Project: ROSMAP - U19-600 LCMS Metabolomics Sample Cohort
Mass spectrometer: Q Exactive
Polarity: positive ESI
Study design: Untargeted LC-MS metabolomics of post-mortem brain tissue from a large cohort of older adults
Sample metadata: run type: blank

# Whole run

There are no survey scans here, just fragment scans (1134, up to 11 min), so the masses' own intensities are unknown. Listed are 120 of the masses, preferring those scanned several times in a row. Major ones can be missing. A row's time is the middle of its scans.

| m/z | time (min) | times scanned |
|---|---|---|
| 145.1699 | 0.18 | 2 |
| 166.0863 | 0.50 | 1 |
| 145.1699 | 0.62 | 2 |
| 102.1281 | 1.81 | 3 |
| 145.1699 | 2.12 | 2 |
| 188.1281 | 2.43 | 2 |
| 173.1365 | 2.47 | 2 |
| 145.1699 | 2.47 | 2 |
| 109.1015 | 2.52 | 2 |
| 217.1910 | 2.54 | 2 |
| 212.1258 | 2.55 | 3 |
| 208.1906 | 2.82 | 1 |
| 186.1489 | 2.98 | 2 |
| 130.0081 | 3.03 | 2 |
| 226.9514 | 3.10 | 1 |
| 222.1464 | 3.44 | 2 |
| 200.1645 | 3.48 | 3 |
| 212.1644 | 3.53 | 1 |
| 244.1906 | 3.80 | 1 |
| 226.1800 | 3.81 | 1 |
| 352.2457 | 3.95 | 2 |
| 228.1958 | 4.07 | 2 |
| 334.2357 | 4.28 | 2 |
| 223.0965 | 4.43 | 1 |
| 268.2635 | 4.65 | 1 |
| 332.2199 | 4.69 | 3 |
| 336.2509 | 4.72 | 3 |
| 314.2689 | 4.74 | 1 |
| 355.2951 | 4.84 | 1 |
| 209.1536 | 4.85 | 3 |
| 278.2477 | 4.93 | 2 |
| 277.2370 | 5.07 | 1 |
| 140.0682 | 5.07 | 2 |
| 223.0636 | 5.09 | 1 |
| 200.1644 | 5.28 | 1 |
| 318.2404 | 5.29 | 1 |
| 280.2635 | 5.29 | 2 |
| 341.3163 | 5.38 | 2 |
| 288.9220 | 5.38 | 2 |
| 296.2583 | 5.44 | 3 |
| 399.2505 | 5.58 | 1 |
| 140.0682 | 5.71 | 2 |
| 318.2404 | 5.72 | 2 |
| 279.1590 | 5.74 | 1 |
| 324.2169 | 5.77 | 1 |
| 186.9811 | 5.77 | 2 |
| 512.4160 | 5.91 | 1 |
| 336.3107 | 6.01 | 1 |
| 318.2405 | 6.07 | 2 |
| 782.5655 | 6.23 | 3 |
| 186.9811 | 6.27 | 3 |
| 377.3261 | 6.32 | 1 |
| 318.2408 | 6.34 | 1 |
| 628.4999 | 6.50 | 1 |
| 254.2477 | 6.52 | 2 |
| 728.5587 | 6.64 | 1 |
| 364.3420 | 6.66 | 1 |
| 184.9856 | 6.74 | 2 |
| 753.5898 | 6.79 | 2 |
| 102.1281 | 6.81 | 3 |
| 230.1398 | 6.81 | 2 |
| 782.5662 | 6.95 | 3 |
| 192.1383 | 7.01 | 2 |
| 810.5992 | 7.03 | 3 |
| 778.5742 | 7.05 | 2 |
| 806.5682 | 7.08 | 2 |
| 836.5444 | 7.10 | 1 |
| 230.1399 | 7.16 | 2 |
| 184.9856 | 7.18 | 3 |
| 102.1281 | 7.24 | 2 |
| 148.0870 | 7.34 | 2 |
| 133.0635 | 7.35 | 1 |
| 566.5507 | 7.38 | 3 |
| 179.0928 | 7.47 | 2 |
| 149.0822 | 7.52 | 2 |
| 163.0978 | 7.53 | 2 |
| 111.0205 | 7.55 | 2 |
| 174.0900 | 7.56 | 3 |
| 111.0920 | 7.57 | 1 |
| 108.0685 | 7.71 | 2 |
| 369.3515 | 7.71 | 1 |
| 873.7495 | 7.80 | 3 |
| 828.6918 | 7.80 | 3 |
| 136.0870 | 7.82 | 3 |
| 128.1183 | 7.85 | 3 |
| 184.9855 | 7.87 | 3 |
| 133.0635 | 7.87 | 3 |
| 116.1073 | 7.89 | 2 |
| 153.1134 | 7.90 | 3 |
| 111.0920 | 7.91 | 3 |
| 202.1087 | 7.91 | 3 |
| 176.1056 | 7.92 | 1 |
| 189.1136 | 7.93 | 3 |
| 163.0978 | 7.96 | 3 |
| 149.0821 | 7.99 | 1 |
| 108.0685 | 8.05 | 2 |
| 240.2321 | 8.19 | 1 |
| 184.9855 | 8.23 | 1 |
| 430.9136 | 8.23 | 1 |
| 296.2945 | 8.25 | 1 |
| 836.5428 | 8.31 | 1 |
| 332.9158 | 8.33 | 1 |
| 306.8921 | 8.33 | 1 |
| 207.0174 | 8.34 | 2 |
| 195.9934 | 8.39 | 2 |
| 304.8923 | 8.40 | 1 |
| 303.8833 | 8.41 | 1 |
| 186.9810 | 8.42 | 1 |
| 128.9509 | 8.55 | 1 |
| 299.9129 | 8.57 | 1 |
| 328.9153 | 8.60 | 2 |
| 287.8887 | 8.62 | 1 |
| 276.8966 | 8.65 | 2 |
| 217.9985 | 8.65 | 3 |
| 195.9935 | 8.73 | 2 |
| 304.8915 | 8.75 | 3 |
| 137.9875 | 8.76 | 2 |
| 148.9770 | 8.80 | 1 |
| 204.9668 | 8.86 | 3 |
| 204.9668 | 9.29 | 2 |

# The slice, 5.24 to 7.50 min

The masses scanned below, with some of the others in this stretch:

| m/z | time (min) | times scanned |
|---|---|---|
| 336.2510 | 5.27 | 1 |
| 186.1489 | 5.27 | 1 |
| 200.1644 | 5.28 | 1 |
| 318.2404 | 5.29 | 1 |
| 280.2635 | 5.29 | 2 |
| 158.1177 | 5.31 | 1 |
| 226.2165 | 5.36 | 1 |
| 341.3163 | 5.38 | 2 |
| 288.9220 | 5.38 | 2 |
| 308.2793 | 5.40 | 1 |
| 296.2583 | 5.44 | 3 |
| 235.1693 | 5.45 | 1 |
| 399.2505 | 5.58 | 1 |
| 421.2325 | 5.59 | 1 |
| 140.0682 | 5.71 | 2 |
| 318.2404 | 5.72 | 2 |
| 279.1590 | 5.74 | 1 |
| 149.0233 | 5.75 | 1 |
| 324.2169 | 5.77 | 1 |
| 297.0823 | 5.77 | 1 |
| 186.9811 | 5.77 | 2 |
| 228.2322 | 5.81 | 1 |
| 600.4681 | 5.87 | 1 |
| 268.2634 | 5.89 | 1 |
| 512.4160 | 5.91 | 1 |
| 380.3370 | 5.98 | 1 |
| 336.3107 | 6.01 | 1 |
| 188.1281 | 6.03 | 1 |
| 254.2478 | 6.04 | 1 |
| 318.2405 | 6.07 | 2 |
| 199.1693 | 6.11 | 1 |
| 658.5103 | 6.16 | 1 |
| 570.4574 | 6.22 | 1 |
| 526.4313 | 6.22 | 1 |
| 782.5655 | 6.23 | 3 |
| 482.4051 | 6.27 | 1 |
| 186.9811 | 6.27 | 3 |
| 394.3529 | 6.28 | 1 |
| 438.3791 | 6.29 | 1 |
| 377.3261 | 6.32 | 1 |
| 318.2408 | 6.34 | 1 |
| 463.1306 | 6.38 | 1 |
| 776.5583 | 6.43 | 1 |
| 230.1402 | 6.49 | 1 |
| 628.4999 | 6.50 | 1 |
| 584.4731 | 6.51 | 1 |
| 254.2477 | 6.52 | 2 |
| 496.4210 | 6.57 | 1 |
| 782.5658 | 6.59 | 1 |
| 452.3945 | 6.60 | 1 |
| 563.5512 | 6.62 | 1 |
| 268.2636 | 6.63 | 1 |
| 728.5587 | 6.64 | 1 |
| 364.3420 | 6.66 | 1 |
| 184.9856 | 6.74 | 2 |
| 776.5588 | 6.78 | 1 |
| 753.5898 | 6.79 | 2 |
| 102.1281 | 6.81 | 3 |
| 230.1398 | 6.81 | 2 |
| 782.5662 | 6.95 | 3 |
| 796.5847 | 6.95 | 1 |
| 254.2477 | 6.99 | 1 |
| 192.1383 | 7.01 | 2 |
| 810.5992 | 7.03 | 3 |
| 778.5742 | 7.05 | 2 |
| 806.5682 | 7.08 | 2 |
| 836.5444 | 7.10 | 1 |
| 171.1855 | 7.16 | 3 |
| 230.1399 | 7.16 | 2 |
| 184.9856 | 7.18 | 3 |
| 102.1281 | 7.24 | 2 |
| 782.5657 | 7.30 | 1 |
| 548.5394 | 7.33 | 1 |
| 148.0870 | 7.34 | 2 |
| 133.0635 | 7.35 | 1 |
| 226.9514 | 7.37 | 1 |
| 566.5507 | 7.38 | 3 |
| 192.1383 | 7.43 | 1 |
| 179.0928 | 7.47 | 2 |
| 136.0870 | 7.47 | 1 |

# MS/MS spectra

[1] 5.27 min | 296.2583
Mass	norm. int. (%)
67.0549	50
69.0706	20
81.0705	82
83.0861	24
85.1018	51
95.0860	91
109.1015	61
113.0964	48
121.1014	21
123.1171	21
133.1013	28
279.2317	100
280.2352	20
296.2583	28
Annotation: Composition C18H34NO2+; not identified further. Estimated probability 0.99.
Annotated peaks:
67.0549 C5H7+
69.0706 C5H9+
81.0705 C6H9+
83.0861 C6H11+
85.1018 C6H13+
95.0860 C7H11+
109.1015 C8H13+
113.0964 C7H13O+
121.1014 C9H13+
123.1171 C9H15+
133.1013 C10H13+
279.2317 C18H31O2+
296.2583 precursor

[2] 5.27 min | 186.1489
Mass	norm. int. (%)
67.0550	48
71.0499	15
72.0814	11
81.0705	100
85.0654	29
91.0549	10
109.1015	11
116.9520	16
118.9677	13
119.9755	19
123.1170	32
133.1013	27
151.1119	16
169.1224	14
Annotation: Composition C10H20NO2+; not identified further. Estimated probability 1.00.
Annotated peaks:
67.0550 C5H7+
71.0499 C4H7O+
81.0705 C6H9+
85.0654 C5H9O+
91.0549 C7H7+
109.1015 C8H13+
123.1170 C9H15+
133.1013 C10H13+
151.1119 C10H15O+
169.1224 C10H17O2+

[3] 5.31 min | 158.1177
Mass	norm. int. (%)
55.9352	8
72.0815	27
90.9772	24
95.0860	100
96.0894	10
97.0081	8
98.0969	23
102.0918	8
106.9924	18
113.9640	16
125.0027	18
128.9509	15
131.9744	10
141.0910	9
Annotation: Composition C8H16NO2+; not identified further. Estimated probability 1.00.
Annotated peaks:
95.0860 C7H11+
141.0910 C8H13O2+

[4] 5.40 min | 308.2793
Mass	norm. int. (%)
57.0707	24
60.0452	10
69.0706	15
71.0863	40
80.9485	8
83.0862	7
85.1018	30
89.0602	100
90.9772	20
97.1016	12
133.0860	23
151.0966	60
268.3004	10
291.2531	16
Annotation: Likely formula C16H34O4 ([M+NH4]+, ion C16H38NO4+). Estimated probability 0.97.
Annotated peaks:
57.0707 C4H9+
69.0706 C5H9+
71.0863 C5H11+
83.0862 C6H11+
85.1018 C6H13+
97.1016 C7H13+
151.0966 C6H15O4+
291.2531 C16H35O4+
Chance of each structure for C16H34O4 [M+NH4]+:
49% 2-[2-(2-decoxyethoxy)ethoxy]ethanol, CCCCCCCCCCOCCOCCOCCO
14% 2-[2-[2-(8-methylnonoxy)ethoxy]ethoxy]ethanol, CC(C)CCCCCCCOCCOCCOCCO
6% 2-[2-[2-(3-methylnonoxy)ethoxy]ethoxy]ethanol, CCCCCCC(C)CCOCCOCCOCCO
4% 2-[2-[2-(7-methylnonoxy)ethoxy]ethoxy]ethanol, CCC(C)CCCCCCOCCOCCOCCO
27% none of these

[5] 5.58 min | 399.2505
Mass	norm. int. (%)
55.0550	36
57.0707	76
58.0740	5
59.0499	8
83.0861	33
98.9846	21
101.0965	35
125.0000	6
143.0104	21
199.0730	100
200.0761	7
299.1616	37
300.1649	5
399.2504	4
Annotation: Best structure, with high confidence: Tri(butoxyethyl)phosphate, CCCCOCCOP(=O)(OCCOCCCC)OCCOCCCC (C18H39O7P, [M+H]+). Estimated probability 0.97.
Annotated peaks:
55.0550 C4H7+
57.0707 C4H9+ (piece *CCCC)
59.0499 C3H7O+
83.0861 C6H11+
98.9846 H4O4P+
101.0965 C6H13O+ (piece *CCOCCCC)
125.0000 C2H6O4P+
143.0104 C2H8O5P+
199.0730 C6H16O5P+
299.1616 C12H28O6P+ (piece *OP(=O)(OCCOCCCC)OCCOCCCC)
399.2504 precursor
Chance of each structure for C18H39O7P [M+H]+:
97% Tri(butoxyethyl)phosphate, CCCCOCCOP(=O)(OCCOCCCC)OCCOCCCC
3% none of these

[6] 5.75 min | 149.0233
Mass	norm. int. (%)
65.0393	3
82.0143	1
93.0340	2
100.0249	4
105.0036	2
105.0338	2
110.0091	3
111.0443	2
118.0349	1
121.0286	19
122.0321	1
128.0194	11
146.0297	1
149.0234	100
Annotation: Composition C8H5O3+; not identified further. May be an in-source fragment. Estimated probability 1.00.
Annotated peaks:
65.0393 C5H5+
93.0340 C6H5O+
105.0338 C7H5O+
121.0286 C7H5O2+
149.0234 precursor

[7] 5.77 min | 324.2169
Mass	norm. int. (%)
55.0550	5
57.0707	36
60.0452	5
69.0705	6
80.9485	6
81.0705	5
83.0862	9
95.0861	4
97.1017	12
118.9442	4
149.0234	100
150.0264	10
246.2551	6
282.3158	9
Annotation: Likely formula C18H26O4 ([M+NH4]+, ion C18H30NO4+). Estimated probability 0.98.
Annotated peaks:
55.0550 C4H7+
57.0707 C4H9+
69.0705 C5H9+
81.0705 C6H9+
83.0862 C6H11+
95.0861 C7H11+
97.1017 C7H13+
149.0234 C8H5O3+
Chance of each structure for C18H26O4 [M+NH4]+:
14% Dipentyl phthalate, CCCCCOC(=O)c1ccccc1C(=O)OCCCCC
3% Monoisodecyl phthalate, CC(C)CCCCCCCOC(=O)c1ccccc1C(=O)O
83% none of these

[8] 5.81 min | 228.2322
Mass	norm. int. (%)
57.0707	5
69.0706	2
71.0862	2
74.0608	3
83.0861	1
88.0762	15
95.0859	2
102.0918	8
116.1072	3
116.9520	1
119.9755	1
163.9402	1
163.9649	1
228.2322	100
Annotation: [M+H]+ of C14H29NO: Tetradecanamide, CCCCCCCCCCCCCC(N)=O, or an isomer much like it. Estimated probability 0.92.
Annotated peaks:
57.0707 C4H9+
69.0706 C5H9+
71.0862 C5H11+
74.0608 C3H8NO+
83.0861 C6H11+
88.0762 C4H10NO+
95.0859 C7H11+
102.0918 C5H12NO+
116.1072 C6H14NO+
228.2322 precursor

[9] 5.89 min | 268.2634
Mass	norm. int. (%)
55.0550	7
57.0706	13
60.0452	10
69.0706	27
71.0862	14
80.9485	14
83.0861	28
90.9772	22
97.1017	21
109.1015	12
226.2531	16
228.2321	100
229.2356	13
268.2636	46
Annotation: Composition C17H34NO+; not identified further. Estimated probability 0.99.
Annotated peaks:
55.0550 C4H7+
57.0706 C4H9+
60.0452 C2H6NO+
69.0706 C5H9+
71.0862 C5H11+
83.0861 C6H11+
97.1017 C7H13+
109.1015 C8H13+
226.2531 C15H32N+
228.2321 C14H30NO+
268.2636 precursor

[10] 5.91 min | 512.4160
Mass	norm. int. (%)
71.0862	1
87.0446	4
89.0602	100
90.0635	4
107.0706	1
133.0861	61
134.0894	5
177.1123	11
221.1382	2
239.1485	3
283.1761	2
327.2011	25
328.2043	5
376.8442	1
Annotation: Likely formula C26H54O8 ([M+NH4]+, ion C26H58NO8+). Estimated probability 0.95. Likely class: Organooxygen compounds.
Annotated peaks:
89.0602 C4H9O2+
133.0861 C6H13O3+
177.1123 C8H17O4+
327.2011 C14H31O8+

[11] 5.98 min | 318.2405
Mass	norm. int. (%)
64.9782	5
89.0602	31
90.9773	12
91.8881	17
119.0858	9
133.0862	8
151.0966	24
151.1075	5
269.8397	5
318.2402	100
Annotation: Composition C18H33NNaO2+; not identified further. Another ion of the same compound would help confirm this. Estimated probability 0.97.
Annotated peaks:
119.0858 C9H11+
318.2402 precursor

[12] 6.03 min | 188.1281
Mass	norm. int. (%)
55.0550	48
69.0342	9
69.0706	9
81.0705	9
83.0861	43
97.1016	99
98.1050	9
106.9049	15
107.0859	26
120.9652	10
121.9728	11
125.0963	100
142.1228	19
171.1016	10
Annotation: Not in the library, but it fragments like Azelaic acid (O=C(O)CCCCCCCC(=O)O) offset by -0.9840 = +HN -O. 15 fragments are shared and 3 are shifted. Likely C9H17NO3, observed as [M+H]+. Most simply O replaced by NH (such as acid to amide), position undetermined. The formula is firmer than the structure.
Annotated peaks:
55.0550 C4H7+
69.0342 C4H5O+
69.0706 C5H9+
81.0705 C6H9+
83.0861 C6H11+
97.1016 C7H13+
107.0859 C8H11+
125.0963 C8H13O+
142.1228 C8H16NO+
171.1016 C9H15O3+

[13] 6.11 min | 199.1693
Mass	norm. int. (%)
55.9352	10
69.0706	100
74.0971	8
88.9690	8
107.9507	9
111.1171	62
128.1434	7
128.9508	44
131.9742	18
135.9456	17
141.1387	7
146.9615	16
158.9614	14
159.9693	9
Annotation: Likely formula C12H22O2 ([M+H]+, ion C12H23O2+). Estimated probability 0.98.
Annotated peaks:
69.0706 C5H9+
111.1171 C8H15+

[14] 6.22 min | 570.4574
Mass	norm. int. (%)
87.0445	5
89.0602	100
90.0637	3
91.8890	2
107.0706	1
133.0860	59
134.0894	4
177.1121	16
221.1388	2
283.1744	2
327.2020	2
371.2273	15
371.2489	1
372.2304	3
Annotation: Likely formula C29H60O9 ([M+NH4]+, ion C29H64NO9+). Estimated probability 0.96.
Annotated peaks:
87.0445 C4H7O2+
89.0602 C4H9O2+
133.0860 C6H13O3+
177.1121 C8H17O4+
371.2273 C16H35O9+
Chance of each structure for C29H60O9 [M+NH4]+:
26% CCCCCCCCCCCC(C)OCCOCCOCCOCCOCCOCCOCCOCCO
14% CCCCCCCCCCCCCOCCOCCOCCOCCOCCOCCOCCOCCO
4% CCCCCCCCCCC(CC)OCCOCCOCCOCCOCCOCCOCCOCCO (in silico)
3% CCCCCCC(CCCCCC)OCCOCCOCCOCCOCCOCCOCCOCCO (in silico)
53% none of these

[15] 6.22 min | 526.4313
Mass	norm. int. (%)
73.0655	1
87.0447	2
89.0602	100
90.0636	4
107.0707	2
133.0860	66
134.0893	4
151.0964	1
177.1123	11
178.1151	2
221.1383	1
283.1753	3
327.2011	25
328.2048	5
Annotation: Likely formula C27H56O8 ([M+NH4]+, ion C27H60NO8+). Estimated probability 0.99.
Annotated peaks:
327.2011 C14H31O8+
Chance of each structure for C27H56O8 [M+NH4]+:
19% CCCCCCCCCCCCCOCCOCCOCCOCCOCCOCCOCCO
10% CCCCCCCCCCCC(C)OCCOCCOCCOCCOCCOCCOCCO (in silico)
71% none of these

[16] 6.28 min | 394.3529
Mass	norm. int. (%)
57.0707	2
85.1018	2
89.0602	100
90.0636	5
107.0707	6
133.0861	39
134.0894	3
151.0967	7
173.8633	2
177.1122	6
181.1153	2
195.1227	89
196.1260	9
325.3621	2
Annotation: Likely formula C21H44O5 ([M+NH4]+, ion C21H48NO5+). Estimated probability 0.98.
Annotated peaks:
107.0707 C4H11O3+
151.0967 C6H15O4+
195.1227 C8H19O5+
Chance of each structure for C21H44O5 [M+NH4]+:
13% 2-[2-[2-(2-tridecoxyethoxy)ethoxy]ethoxy]ethanol, CCCCCCCCCCCCCOCCOCCOCCOCCO
6% 2-[2-[2-(2-tridecan-7-yloxyethoxy)ethoxy]ethoxy]ethanol, CCCCCCC(CCCCCC)OCCOCCOCCOCCO
4% CCCCCCCCCCCC(C)OCCOCCOCCOCCO (in silico)
77% none of these

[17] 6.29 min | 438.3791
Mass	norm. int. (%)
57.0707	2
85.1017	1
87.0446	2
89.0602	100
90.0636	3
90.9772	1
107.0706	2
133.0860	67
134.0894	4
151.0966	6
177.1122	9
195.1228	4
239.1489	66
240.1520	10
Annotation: Likely formula C23H48O6 ([M+NH4]+, ion C23H52NO6+). Estimated probability 0.90.
Annotated peaks:
151.0966 C6H15O4+
195.1228 C8H19O5+
239.1489 C10H23O6+
Chance of each structure for C23H48O6 [M+NH4]+:
13% 2-[2-[2-[2-(2-tridecoxyethoxy)ethoxy]ethoxy]ethoxy]ethanol, CCCCCCCCCCCCCOCCOCCOCCOCCOCCO
8% CCCCCCCCCCCC(C)OCCOCCOCCOCCOCCO (in silico)
3% CCCCCCCC(CCCCC)OCCOCCOCCOCCOCCO
76% none of these

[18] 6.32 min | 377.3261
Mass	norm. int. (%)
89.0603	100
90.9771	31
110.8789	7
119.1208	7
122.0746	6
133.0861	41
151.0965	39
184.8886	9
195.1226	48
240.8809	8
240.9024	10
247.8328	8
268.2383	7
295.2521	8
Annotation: Appears at about the same time as scan 16, and the two masses fit one molecule, C21H44O5, as [M+NH4]+ there and [M+H]+ here. Tentatively 2-[2-[2-(2-tridecoxyethoxy)ethoxy]ethoxy]ethanol, CCCCCCCCCCCCCOCCOCCOCCOCCO or a related isomer (C21H44O5, [M+H]+). Estimated probability 0.53. Likely class: Organooxygen compounds. This scan alone may not settle the call.
Annotated peaks:
151.0965 C6H15O4+
195.1226 C8H19O5+

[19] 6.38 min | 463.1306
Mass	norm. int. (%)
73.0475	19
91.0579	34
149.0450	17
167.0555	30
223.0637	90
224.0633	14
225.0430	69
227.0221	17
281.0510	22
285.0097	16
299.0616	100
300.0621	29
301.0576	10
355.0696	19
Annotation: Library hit: CC1CN(c2ccc(OC(F)(F)F)cc2)CC(C)N1S(=O)(=O)c1cccc2c1CC(C(=O)O)C2; C23H25F3N2O5S; [M+H-2H2O]+.
Annotated peaks:
91.0579 C4H11S+
281.0510 C16H11NO2S+•
299.0616 C16H13NO3S+•
355.0696 C19H10F3N2O2+

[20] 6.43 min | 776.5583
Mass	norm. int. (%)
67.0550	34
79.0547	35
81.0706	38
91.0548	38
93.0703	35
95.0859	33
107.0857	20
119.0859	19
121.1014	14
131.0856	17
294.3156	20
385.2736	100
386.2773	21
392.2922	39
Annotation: Composition C45H79NO7P+; not identified further. Estimated probability 0.99.
Annotated peaks:
67.0550 C5H7+
79.0547 C6H7+
81.0706 C6H9+
91.0548 C7H7+
93.0703 C7H9+
95.0859 C7H11+
107.0857 C8H11+
119.0859 C9H11+
121.1014 C9H13+
131.0856 C10H11+
294.3156 C20H40N+
392.2922 C20H43NO4P+

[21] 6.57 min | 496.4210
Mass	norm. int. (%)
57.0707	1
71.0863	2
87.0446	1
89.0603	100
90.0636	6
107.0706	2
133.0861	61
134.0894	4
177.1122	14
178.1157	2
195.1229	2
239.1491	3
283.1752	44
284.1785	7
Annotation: Likely formula C26H54O7 ([M+NH4]+, ion C26H58NO7+). Estimated probability 0.91.
Annotated peaks:
283.1752 C12H27O7+

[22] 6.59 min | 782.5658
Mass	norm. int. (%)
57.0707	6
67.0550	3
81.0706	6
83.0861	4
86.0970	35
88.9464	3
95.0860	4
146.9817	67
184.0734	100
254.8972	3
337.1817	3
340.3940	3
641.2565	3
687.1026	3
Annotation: Composition C42H82NNaO8P+; not identified further. Estimated probability 0.95.
Annotated peaks:
57.0707 C4H9+
81.0706 C6H9+
86.0970 C5H12N+
95.0860 C7H11+
146.9817 C2H5NaO4P+

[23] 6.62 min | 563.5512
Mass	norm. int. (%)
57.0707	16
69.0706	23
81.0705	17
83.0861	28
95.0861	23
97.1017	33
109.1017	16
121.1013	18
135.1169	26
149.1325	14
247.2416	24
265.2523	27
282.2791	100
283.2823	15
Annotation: Composition C36H71N2O2+; not identified further. Estimated probability 1.00.
Annotated peaks:
57.0707 C4H9+
69.0706 C5H9+
81.0705 C6H9+
83.0861 C6H11+
95.0861 C7H11+
97.1017 C7H13+
109.1017 C8H13+
121.1013 C9H13+
135.1169 C10H15+
149.1325 C11H17+
282.2791 C18H36NO+

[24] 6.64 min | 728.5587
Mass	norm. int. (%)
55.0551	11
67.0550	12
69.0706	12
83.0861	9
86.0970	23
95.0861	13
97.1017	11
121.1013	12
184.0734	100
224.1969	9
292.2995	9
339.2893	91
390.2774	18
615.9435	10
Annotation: Composition C41H79NO7P+; not identified further. Estimated probability 0.91.
Annotated peaks:
55.0551 C4H7+
67.0550 C5H7+
69.0706 C5H9+
83.0861 C6H11+
86.0970 C5H12N+
95.0861 C7H11+
97.1017 C7H13+
121.1013 C9H13+
184.0734 C5H15NO4P+
339.2893 C21H39O3+
390.2774 C20H41NO4P+

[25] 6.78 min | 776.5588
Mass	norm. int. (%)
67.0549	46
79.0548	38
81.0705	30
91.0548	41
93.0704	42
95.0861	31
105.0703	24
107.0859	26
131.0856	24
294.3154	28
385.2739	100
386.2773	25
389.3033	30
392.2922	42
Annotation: Composition C45H79NO7P+; not identified further. Estimated probability 0.99. Likely class: Glycerophospholipids.
Annotated peaks:
67.0549 C5H7+
79.0548 C6H7+
81.0705 C6H9+
91.0548 C7H7+
93.0704 C7H9+
95.0861 C7H11+
105.0703 C8H9+
107.0859 C8H11+
131.0856 C10H11+
294.3154 C20H40N+
392.2922 C20H43NO4P+

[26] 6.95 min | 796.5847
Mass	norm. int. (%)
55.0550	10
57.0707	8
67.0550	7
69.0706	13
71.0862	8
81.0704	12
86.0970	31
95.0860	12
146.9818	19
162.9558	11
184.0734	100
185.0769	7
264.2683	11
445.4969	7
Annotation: Likely formula C45H82NO8P ([M+H]+, ion C45H83NO8P+). Estimated probability 0.98. Likely class: Glycerophospholipids.
Annotated peaks:
55.0550 C4H7+
57.0707 C4H9+
67.0550 C5H7+
69.0706 C5H9+
71.0862 C5H11+
81.0704 C6H9+
86.0970 C5H12N+
95.0860 C7H11+
184.0734 C5H15NO4P+

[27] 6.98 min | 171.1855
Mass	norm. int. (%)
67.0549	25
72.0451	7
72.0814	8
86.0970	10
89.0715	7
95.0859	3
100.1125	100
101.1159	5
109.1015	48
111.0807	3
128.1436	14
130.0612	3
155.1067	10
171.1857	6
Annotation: Likely formula C10H22N2 ([M+H]+, ion C10H23N2+). Estimated probability 0.91.
Annotated peaks:
67.0549 C5H7+
72.0814 C4H10N+
86.0970 C5H12N+
100.1125 C6H14N+
128.1436 C8H18N+
171.1857 precursor

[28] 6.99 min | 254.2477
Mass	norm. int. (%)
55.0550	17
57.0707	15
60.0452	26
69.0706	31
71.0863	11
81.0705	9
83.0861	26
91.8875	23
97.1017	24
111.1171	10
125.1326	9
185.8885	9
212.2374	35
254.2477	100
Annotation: Composition C16H32NO+; not identified further. Estimated probability 1.00.
Annotated peaks:
55.0550 C4H7+
57.0707 C4H9+
60.0452 C2H6NO+
69.0706 C5H9+
71.0863 C5H11+
81.0705 C6H9+
83.0861 C6H11+
97.1017 C7H13+
111.1171 C8H15+
125.1326 C9H17+
212.2374 C14H30N+
254.2477 precursor

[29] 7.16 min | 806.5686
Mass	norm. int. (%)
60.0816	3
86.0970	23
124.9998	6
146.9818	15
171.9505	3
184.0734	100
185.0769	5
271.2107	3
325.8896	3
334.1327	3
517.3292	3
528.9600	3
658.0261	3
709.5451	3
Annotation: [M+H]+ of PC 38:6, C46H80NO8P. Estimated probability 0.94.
Annotated peaks:
86.0970 C5H12N+
124.9998 C2H6O4P+
184.0734 C5H15NO4P+

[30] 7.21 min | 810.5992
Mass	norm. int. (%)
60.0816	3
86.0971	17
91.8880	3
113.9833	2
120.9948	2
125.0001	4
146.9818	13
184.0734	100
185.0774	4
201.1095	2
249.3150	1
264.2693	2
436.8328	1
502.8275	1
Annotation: Likely formula C46H84NO8P ([M+H]+, ion C46H85NO8P+). Estimated probability 0.91.
Annotated peaks:
86.0971 C5H12N+
125.0001 C2H6O4P+
184.0734 C5H15NO4P+

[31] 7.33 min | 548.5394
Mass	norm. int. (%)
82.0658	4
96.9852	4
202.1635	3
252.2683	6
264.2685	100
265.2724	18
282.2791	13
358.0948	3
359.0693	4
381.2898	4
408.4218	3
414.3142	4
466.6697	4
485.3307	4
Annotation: ceramide; Cer 18:1;O2/18:0; C36H71NO3; [M+H-H2O]+. Double-bond positions are not determined.
Annotated peaks:
82.0658 C5H8N+
264.2685 C18H34N+
282.2791 C18H36NO+

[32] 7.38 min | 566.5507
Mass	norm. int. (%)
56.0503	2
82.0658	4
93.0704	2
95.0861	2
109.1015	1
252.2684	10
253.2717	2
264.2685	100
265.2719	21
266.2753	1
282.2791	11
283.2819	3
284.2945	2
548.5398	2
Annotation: Level 3: Cer 18:1;O2/18:0 | C36H71NO3 | [M+H]+.
Annotated peaks:
82.0658 C5H8N+
252.2684 C17H34N+
264.2685 C18H34N+
282.2791 C18H36NO+

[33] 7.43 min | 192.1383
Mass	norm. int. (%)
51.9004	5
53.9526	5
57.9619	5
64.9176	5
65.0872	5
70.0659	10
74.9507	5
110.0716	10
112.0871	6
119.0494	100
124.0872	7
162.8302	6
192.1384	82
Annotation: Composition C12H18NO+; not identified further. Estimated probability 0.98.
Annotated peaks:
70.0659 C4H8N+
119.0494 C8H7O+
192.1384 precursor

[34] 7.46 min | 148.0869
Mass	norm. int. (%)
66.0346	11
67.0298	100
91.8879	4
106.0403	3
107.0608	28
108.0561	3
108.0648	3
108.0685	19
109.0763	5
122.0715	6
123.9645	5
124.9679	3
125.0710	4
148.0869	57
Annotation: Composition C8H10N3+; not identified further. Estimated probability 1.00.
Annotated peaks:
66.0346 C4H4N+
67.0298 C3H3N2+
107.0608 C6H7N2+
108.0685 C6H8N2+•
109.0763 C6H9N2+
122.0715 C6H8N3+
148.0869 precursor
Chance of each structure for C8H9N3 [M+H]+:
19% 5,7-dimethylimidazo[1,2-a]pyrimidine, Cc1cc(C)n2ccnc2n1
81% none of these

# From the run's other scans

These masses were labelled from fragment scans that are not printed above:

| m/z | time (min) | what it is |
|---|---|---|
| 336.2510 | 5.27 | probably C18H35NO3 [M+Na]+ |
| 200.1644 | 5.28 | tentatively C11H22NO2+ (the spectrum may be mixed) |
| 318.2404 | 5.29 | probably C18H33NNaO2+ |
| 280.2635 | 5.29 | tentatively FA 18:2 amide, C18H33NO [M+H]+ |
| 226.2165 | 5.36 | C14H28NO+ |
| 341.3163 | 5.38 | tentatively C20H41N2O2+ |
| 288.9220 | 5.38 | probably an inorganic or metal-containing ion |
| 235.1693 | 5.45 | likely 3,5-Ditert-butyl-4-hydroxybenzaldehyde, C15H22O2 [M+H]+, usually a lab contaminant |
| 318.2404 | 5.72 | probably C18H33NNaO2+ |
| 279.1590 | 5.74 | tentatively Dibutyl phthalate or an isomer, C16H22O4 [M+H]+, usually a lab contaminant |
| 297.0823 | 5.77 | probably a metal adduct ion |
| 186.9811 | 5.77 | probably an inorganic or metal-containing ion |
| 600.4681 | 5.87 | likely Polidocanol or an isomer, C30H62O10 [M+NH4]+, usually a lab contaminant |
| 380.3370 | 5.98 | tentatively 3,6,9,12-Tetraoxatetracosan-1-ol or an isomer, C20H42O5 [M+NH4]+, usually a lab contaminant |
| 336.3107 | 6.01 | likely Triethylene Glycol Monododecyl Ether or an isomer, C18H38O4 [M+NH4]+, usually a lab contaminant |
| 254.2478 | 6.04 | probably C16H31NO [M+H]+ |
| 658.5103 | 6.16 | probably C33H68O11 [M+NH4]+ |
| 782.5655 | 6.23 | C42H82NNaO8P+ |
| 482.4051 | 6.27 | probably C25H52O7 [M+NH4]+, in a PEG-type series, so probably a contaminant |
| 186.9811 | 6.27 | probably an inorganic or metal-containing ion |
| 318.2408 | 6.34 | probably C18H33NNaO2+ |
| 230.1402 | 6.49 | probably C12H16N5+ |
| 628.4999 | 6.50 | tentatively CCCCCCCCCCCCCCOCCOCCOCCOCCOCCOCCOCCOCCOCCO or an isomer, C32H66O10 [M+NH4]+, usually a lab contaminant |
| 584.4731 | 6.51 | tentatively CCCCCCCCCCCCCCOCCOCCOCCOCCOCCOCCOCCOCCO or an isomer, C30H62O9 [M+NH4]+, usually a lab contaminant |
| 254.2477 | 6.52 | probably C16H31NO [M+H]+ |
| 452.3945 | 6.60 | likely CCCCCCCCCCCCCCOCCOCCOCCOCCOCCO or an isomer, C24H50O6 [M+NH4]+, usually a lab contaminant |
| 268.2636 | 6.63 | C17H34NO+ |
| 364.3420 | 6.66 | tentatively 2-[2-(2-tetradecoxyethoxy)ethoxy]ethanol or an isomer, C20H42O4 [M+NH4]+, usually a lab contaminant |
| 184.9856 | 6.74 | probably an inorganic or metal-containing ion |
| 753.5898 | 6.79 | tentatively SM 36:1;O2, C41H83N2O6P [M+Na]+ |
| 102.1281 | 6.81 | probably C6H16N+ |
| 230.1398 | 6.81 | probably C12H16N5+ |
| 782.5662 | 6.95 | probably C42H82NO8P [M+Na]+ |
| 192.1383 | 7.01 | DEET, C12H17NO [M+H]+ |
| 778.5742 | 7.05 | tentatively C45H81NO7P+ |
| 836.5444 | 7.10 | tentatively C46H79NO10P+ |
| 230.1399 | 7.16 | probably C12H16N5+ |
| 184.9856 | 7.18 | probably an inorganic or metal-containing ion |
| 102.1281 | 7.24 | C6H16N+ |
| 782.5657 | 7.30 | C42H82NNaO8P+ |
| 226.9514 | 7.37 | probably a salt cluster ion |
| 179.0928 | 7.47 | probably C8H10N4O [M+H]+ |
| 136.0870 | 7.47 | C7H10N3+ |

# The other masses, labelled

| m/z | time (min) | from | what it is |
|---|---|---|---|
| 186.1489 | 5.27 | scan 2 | C10H20NO2+ |
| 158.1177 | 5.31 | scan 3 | C8H16NO2+ |
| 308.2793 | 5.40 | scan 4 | probably C16H34O4 [M+NH4]+ |
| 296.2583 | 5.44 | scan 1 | C18H34NO2+ |
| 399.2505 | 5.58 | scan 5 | Tri(butoxyethyl)phosphate, C18H39O7P [M+H]+, usually a lab contaminant |
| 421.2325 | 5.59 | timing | probably [M+Na]+ of the molecule that gives 399.2505 (Tri(butoxyethyl)phosphate), usually a lab contaminant |
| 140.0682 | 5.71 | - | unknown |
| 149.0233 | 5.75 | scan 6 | C8H5O3+ |
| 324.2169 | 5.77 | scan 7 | probably C18H26O4 [M+NH4]+ |
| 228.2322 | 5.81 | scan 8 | Tetradecanamide or an isomer, C14H29NO [M+H]+, usually a lab contaminant |
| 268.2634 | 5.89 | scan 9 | C17H34NO+ |
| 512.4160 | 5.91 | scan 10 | probably C26H54O8 [M+NH4]+, in a PEG-type series, so probably a contaminant |
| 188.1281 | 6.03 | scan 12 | probably C9H17NO3 [M+H]+ |
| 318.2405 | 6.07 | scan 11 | probably C18H33NNaO2+ |
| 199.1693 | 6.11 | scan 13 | probably C12H22O2 [M+H]+ |
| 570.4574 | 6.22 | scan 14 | probably C29H60O9 [M+NH4]+, in a PEG-type series, so probably a contaminant |
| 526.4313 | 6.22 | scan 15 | probably C27H56O8 [M+NH4]+, in a PEG-type series, so probably a contaminant |
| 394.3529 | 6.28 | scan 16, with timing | probably [M+NH4]+ of the molecule that gives 377.3261 (C21H44O5), usually a lab contaminant |
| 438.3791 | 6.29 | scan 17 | probably C23H48O6 [M+NH4]+, in a PEG-type series, so probably a contaminant |
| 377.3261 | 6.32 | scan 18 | tentatively 2-[2-[2-(2-tridecoxyethoxy)ethoxy]ethoxy]ethanol or an isomer, C21H44O5 [M+H]+, usually a lab contaminant |
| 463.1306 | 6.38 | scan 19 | putatively CC1CN(c2ccc(OC(F)(F)F)cc2)CC(C)N1S(=O)(=O)c1cccc2c1CC(C(=O)O)C2, C23H25F3N2O5S [M+H-2H2O]+ |
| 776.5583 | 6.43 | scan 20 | C45H79NO7P+ |
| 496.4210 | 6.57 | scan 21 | probably C26H54O7 [M+NH4]+, in a PEG-type series, so probably a contaminant |
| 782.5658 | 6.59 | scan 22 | C42H82NNaO8P+ |
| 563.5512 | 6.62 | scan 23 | C36H71N2O2+ |
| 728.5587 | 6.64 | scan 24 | C41H79NO7P+ |
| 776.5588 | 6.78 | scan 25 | C45H79NO7P+ |
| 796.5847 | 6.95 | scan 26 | probably C45H82NO8P [M+H]+ |
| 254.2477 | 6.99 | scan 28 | C16H32NO+ |
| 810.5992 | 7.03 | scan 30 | probably C46H84NO8P [M+H]+ |
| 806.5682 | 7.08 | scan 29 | PC 38:6, C46H80NO8P [M+H]+ |
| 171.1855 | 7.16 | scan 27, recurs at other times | probably C10H22N2 [M+H]+ (perhaps background, or a peak's tail) |
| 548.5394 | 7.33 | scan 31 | Cer 18:1;O2/18:0, C36H71NO3 [M+H-H2O]+ |
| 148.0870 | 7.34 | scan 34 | C8H10N3+ |
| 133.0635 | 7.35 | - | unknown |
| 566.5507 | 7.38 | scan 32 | Cer 18:1;O2/18:0, C36H71NO3 [M+H]+ |
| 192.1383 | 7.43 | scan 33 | C12H18NO+ |

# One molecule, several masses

- At 5.58 min, 2 masses probably come from one molecule, Tri(butoxyethyl)phosphate (C18H39O7P), usually a lab contaminant: 399.2505 [M+H]+ and 421.2325 [M+Na]+.
- At 6.32 min, 2 masses probably come from one molecule, tentatively 2-[2-[2-(2-tridecoxyethoxy)ethoxy]ethoxy]ethanol or an isomer (C21H44O5), usually a lab contaminant: 377.3261 [M+H]+ and 394.3529 [M+NH4]+.